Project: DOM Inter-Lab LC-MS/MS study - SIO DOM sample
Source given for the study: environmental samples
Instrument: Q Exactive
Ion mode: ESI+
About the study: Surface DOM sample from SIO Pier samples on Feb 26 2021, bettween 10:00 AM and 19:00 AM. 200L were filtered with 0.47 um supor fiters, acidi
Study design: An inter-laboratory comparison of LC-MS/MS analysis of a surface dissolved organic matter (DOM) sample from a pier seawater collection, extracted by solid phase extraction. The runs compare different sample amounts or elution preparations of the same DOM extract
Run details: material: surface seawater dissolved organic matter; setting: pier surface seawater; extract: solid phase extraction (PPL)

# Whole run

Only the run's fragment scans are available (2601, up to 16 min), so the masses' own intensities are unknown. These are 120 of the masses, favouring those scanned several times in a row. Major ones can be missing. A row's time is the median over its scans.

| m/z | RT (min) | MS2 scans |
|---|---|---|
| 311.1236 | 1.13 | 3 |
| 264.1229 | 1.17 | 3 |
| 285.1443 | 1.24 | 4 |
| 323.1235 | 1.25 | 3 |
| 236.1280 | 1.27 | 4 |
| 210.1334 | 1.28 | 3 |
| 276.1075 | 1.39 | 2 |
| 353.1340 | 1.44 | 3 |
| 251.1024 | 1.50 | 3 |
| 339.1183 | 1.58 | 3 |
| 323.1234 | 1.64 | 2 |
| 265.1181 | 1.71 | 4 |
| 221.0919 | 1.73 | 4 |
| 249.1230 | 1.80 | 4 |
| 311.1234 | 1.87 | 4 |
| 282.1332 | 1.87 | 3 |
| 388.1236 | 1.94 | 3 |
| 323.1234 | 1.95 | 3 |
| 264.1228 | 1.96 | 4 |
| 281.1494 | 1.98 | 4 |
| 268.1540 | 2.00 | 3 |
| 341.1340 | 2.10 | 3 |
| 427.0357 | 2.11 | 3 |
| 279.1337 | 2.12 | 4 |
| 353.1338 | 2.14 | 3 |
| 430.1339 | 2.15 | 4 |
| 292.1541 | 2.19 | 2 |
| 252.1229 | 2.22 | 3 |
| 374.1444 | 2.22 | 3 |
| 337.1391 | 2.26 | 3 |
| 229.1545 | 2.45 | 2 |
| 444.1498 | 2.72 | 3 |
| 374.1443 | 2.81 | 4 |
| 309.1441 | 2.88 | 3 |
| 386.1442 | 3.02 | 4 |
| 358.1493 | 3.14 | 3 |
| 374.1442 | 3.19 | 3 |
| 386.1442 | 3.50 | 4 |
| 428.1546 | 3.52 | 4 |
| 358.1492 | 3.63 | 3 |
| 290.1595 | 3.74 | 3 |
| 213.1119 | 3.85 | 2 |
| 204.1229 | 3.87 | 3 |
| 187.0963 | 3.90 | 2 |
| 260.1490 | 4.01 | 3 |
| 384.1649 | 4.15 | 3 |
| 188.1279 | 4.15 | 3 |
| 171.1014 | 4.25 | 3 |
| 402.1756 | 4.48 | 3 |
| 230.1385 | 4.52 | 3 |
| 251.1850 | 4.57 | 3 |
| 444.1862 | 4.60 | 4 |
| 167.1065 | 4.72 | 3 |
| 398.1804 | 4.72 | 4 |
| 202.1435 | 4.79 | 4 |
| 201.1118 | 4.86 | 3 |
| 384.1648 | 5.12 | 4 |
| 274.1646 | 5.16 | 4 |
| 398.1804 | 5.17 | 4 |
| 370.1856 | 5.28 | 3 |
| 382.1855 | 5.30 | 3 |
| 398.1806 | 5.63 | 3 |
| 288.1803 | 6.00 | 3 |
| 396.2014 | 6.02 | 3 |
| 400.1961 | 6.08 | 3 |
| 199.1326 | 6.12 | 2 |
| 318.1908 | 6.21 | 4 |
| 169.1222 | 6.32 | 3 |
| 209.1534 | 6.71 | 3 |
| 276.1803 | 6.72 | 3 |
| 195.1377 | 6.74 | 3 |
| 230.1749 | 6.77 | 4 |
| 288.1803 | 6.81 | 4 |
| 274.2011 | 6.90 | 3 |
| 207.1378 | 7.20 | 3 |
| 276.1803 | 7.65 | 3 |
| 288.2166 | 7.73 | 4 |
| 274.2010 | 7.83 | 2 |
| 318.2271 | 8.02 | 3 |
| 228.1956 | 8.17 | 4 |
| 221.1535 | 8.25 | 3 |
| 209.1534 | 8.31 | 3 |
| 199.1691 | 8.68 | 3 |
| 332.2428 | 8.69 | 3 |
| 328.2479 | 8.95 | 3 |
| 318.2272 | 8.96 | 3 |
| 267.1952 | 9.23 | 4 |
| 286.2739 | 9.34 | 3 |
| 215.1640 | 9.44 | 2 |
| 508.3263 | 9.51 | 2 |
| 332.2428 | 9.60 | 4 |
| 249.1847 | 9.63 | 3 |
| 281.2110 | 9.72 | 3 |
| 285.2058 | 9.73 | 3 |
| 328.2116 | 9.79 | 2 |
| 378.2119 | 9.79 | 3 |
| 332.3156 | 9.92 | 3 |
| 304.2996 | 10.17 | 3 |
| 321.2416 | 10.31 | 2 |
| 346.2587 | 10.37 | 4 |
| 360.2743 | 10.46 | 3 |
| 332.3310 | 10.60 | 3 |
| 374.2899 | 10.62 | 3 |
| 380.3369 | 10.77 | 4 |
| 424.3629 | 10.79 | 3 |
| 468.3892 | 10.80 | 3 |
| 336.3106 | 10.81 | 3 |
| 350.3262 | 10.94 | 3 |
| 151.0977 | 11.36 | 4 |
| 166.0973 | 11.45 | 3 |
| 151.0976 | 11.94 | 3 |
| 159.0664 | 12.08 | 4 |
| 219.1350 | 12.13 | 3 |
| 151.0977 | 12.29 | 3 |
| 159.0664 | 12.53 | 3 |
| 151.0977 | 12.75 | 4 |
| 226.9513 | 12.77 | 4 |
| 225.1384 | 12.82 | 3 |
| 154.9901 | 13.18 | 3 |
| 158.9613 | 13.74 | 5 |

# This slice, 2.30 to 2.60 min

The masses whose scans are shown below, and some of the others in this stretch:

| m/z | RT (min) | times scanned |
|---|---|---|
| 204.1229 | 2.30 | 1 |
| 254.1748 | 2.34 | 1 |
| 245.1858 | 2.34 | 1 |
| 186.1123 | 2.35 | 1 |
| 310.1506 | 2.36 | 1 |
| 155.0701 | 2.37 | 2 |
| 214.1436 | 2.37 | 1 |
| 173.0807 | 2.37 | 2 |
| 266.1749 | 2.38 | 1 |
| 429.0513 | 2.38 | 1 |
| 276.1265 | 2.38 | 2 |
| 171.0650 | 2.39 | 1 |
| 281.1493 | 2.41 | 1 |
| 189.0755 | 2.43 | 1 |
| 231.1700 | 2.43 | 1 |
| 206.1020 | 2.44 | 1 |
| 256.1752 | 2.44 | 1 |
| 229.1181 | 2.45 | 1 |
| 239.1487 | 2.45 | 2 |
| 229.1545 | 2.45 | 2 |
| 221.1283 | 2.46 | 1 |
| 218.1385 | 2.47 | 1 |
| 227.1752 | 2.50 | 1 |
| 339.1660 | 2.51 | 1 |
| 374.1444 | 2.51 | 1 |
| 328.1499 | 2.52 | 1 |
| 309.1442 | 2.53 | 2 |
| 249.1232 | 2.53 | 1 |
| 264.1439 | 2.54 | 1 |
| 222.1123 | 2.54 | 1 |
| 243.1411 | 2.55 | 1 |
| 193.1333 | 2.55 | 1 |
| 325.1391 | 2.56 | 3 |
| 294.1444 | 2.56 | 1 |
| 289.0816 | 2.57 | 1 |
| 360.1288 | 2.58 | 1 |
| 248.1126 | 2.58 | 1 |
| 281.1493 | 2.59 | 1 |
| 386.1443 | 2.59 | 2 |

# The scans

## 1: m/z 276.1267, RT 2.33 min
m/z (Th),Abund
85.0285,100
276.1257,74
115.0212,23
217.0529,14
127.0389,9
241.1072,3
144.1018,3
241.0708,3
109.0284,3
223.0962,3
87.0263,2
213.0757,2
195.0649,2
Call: Ion formula probably C12H22NO4S+.

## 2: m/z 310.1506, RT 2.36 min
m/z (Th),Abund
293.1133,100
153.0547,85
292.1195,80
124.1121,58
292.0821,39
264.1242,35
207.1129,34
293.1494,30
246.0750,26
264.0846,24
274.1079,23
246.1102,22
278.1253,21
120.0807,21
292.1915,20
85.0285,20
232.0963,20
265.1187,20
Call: Mass differences fit CH4O to 278.1253. Small ions: 124.1121 C8H14N+, 120.0807 C8H10N+, 85.0285 C4H5O2+.

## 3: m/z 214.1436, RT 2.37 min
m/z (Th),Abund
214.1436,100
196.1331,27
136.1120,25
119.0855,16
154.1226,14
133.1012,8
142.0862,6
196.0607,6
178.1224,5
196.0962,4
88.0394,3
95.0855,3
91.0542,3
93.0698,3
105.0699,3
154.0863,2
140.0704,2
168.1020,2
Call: The ion is C11H20NO3+.

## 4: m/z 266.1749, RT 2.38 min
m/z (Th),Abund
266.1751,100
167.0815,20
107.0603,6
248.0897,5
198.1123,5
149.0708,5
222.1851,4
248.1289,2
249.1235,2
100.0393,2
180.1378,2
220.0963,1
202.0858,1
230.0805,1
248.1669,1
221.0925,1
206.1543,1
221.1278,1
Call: Ion formula probably C15H24NO3+. This spectrum alone may not be enough to confirm it.

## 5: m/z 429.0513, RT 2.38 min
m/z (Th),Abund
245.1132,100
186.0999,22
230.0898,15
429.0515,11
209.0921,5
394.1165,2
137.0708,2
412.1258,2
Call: Tentative formulas, best first: C17H18ClN2O7S+ 0.49.

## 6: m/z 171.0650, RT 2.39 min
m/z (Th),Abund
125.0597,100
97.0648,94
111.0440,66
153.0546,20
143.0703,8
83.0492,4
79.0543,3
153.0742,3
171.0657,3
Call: The ion is C8H11O4+.

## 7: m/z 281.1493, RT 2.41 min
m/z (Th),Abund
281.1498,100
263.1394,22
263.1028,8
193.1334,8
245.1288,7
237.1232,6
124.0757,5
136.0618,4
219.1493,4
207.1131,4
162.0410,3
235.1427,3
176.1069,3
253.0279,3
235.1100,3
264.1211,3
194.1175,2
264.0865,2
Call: The ion is C14H21N2O4+.

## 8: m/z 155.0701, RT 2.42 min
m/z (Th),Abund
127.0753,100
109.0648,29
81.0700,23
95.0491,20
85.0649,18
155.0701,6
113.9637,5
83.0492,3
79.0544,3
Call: Fragment formulas: 127.0753 C7H11O2+, 109.0648 C7H9O+, 81.0700 C6H9+. The ion is C8H11O3+.

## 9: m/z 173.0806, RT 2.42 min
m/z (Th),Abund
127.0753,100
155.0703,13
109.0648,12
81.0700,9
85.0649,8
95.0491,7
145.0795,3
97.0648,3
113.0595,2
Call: Fragment formulas: 155.0703 C8H11O3+, 127.0753 C7H11O2+. Likely formula C8H12O4 ([M+H]+, ion C8H13O4+).

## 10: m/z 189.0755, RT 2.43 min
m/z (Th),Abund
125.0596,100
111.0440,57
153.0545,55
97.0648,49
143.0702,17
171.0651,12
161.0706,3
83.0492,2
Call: Assigned ions: 125.0596 C7H9O2+, 111.0440 C6H7O2+. Likely formula C8H12O5 ([M+H]+, ion C8H13O5+).

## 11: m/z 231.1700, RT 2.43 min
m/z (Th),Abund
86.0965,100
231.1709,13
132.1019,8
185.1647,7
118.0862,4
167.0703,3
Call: Fragment formulas: 185.1647 C10H21N2O+, 132.1019 C6H14NO2+, 86.0965 C5H12N+. Tentatively H-Ile-Val-OH, CCC(C)C(N)C(=O)NC(C(=O)O)C(C)C or a related isomer (C11H22N2O3, [M+H]+).

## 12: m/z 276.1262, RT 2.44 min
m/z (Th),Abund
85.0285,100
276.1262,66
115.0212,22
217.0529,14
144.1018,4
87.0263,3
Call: Assigned ions: 217.0529 C9H13O4S+, 115.0212 C5H7OS+, 85.0285 C4H5O2+. Ion formula probably C12H22NO4S+.

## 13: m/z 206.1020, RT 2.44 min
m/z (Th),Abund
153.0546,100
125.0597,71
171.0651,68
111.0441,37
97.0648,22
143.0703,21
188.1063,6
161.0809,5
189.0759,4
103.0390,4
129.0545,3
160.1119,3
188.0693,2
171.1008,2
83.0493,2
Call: Appears at about the same time as scan 10, and together they fit one molecule, C8H12O5, as [M+H]+ there and [M+NH4]+ here. The ion is then C8H16NO5+.

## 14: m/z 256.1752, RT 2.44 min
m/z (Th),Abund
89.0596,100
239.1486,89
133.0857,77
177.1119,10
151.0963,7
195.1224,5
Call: Assigned product ions: 239.1486 C10H23O6+, 133.0857 C6H13O3+, 89.0596 C4H9O2+. [M+NH4]+ of C10H22O6: pentaethylene glycol, OCCOCCOCCOCCOCCO.
Structure candidates for C10H22O6 [M+NH4]+, most likely first:
pentaethylene glycol, OCCOCCOCCOCCOCCO 0.91
other 0.09

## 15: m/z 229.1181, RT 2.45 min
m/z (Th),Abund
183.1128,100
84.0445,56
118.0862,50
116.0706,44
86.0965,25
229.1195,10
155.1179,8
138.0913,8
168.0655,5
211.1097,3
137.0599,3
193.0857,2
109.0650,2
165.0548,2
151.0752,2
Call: Peaks explained: 183.1128 C9H15N2O2+, 155.1179 C8H15N2O+, 118.0862 C5H12NO2+, 116.0706 C5H10NO2+, 86.0965 C5H12N+, 84.0445 C4H6NO+. C10H16N2O4, [M+H]+: Pyroglutamylvaline or an isomer (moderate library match). CC(C)C(NC(=O)C1CCC(=O)N1)C(=O)O

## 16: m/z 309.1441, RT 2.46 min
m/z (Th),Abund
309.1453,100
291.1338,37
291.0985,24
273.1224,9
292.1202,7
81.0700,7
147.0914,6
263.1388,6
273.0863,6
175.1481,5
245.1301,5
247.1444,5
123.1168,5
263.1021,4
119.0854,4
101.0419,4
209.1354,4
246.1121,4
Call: The ion is C15H21N2O5+.

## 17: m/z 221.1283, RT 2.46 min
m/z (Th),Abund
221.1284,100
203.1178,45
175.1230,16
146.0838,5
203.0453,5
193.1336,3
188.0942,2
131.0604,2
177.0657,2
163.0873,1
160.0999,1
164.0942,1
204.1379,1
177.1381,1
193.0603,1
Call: The ion is C12H17N2O2+.

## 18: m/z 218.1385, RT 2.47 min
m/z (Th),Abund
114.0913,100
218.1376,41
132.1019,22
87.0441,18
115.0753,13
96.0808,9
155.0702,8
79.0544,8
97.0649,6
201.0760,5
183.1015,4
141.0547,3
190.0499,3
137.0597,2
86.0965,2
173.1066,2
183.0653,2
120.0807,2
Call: The ion is C10H20NO4+.

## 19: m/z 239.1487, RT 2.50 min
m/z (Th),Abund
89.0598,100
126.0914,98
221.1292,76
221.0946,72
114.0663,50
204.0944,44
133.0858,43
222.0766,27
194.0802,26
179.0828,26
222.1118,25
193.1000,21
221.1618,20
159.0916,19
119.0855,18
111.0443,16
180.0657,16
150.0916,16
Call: Comes out with scan 14, and the two masses fit one molecule, C10H22O6, as [M+NH4]+ there and [M+H]+ here. From this scan alone: Small ions: 150.0916 C9H12NO+, 133.0858 C6H13O3+, 126.0914 C7H12NO+, 114.0663 C4H8N3O+, 89.0598 C4H9O2+.

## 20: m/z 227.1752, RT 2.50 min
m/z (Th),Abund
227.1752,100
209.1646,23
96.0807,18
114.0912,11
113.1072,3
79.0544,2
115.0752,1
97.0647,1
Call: Assigned product ions: 209.1646 C12H21N2O+, 114.0912 C6H12NO+, 113.1072 C6H13N2+, 96.0807 C6H10N+. The ion is C12H23N2O2+.

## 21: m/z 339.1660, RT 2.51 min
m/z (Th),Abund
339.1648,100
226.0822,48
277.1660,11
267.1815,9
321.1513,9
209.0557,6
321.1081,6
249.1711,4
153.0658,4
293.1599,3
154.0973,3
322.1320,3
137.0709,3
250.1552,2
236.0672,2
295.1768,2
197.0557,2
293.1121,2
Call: Ion formula probably C15H23N4O5+.

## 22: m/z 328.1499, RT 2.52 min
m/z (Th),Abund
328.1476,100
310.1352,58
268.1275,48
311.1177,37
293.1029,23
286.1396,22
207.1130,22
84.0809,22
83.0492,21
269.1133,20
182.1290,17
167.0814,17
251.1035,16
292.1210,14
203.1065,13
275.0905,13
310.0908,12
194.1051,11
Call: Mass differences fit C2H2O to 286.1396. Small ions: 167.0814 C8H11N2O2+, 84.0809 C5H10N+, 83.0492 C5H7O+.

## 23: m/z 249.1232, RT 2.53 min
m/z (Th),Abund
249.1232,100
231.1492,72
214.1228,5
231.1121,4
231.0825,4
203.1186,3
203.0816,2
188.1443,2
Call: The ion is C13H17N2O3+.

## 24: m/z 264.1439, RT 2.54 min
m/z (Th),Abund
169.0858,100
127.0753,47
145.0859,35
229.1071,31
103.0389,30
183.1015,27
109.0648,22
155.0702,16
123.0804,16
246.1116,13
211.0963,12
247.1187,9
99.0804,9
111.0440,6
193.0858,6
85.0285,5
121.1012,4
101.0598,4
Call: The ion is C11H22NO6+.

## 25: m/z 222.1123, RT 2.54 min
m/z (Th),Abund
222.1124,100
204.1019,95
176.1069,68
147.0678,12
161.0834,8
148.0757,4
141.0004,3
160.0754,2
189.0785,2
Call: The ion is C12H16NO3+.

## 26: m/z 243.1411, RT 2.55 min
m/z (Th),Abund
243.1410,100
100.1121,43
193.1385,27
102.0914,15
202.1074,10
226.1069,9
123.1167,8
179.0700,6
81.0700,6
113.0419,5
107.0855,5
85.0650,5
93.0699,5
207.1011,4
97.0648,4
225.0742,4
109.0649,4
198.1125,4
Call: Small ions: 123.1167 C9H15+, 107.0855 C8H11+, 102.0914 C5H12NO+, 85.0650 C5H9O+, 81.0700 C6H9+.

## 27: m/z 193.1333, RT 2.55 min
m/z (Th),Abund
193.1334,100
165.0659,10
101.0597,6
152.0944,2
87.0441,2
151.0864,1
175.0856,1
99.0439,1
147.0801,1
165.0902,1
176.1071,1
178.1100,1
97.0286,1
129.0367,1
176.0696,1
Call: Ion formula probably C11H17N2O+.

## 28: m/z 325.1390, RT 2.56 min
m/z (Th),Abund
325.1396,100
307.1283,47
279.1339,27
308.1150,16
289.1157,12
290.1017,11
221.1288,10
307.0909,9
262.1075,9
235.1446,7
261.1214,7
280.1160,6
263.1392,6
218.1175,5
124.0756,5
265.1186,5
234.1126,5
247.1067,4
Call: Peaks explained: 307.1283 C15H19N2O5+, 290.1017 C15H16NO5+, 279.1339 C14H19N2O4+. The ion is C15H21N2O6+.

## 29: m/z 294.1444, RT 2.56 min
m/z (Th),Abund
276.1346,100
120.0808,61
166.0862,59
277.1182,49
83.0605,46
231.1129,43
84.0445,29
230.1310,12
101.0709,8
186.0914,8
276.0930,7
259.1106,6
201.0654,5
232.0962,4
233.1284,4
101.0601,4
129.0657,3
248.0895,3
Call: Tentatively Gln-Phe, NC(=O)CCC(N)C(=O)NC(Cc1ccccc1)C(=O)O or a related isomer (C14H19N3O4, [M+H]+).

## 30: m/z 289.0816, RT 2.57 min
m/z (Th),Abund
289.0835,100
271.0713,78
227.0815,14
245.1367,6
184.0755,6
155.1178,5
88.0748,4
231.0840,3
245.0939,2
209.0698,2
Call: Tentative formulas, best first: C14H13N2O5+ 0.96. Top candidate: [M+H]+ of C14H12N2O5. If C14H13N2O5+: assigned ions: 271.0713 C14H11N2O4+, 227.0815 C13H11N2O2+, 184.0755 C12H10NO+. Mass differences fit H2O to 271.0713.

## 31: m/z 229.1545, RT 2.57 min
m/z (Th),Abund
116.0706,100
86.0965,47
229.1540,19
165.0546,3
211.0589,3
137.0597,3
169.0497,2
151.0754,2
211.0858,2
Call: Assigned product ions: 116.0706 C5H10NO2+, 86.0965 C5H12N+. Likely formula C11H20N2O3 ([M+H]+, ion C11H21N2O3+). Class: Carboxylic acids and derivatives.
Structure candidates for C11H20N2O3 [M+H]+, most likely first:
Leucylproline, CC(C)CC(N)C(=O)N1CCCC1C(=O)O 0.13
H-Ile-Pro-OH, CCC(C)C(N)C(=O)N1CCCC1C(=O)O 0.11
other 0.76

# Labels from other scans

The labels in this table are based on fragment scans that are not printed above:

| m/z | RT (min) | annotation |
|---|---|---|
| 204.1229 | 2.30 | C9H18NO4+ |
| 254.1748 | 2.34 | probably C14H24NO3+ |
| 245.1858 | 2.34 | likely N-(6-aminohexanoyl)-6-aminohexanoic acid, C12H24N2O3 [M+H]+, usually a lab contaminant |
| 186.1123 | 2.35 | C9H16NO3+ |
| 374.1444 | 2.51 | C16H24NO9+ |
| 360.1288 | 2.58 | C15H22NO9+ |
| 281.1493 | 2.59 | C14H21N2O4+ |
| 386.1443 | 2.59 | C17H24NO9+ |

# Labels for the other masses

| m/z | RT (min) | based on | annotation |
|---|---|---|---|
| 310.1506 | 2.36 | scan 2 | no label |
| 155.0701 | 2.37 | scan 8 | C8H11O3+ |
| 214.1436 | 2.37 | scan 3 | C11H20NO3+ |
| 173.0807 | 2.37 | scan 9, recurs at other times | probably C8H12O4 [M+H]+ (perhaps background, or a peak's tail) |
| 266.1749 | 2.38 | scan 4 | tentatively C15H24NO3+ |
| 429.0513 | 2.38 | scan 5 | no label |
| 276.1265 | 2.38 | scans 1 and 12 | tentatively C12H22NO4S+ |
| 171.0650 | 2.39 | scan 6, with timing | probably [M+H-H2O]+ of the molecule that gives 189.0755 (C8H12O5) |
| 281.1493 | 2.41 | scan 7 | C14H21N2O4+ |
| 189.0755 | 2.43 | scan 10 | probably C8H12O5 [M+H]+ |
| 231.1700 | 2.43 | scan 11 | tentatively H-Ile-Val-OH or an isomer, C11H22N2O3 [M+H]+ |
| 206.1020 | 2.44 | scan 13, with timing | probably [M+NH4]+ of the molecule that gives 189.0755 (C8H12O5) |
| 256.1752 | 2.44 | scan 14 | pentaethylene glycol, C10H22O6 [M+NH4]+, usually a lab contaminant |
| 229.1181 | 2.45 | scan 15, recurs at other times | tentatively Pyroglutamylvaline or an isomer, C10H16N2O4 [M+H]+ (perhaps background, or a peak's tail) |
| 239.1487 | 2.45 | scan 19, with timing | probably [M+H]+ of the molecule that gives 256.1752 (pentaethylene glycol), usually a lab contaminant |
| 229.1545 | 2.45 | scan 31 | probably C11H20N2O3 [M+H]+ |
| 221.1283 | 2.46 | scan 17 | C12H17N2O2+ |
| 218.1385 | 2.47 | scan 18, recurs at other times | C10H20NO4+ (perhaps background, or a peak's tail) |
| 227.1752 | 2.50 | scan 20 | C12H23N2O2+ |
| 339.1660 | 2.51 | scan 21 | tentatively C15H23N4O5+ |
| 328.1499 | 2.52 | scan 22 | no label |
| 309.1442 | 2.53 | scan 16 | C15H21N2O5+ |
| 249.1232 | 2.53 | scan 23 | probably C13H17N2O3+ |
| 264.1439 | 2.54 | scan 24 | C11H22NO6+ |
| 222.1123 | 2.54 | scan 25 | C12H16NO3+ |
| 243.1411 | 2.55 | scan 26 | no label |
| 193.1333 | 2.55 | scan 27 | tentatively C11H17N2O+ |
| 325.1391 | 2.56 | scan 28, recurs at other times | C15H21N2O6+ (perhaps background, or a peak's tail) |
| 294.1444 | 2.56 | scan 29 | tentatively Gln-Phe or an isomer, C14H19N3O4 [M+H]+ |
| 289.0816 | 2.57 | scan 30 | no label |
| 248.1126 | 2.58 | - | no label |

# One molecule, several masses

- At 2.43 min, 3 masses probably come from one molecule, C8H12O5: 189.0755 [M+H]+, 206.1020 [M+NH4]+ and 171.0650 [M+H-H2O]+.
- At 2.44 min, 2 masses probably come from one molecule, pentaethylene glycol (C10H22O6), usually a lab contaminant: 256.1752 [M+NH4]+ and 239.1487 [M+H]+.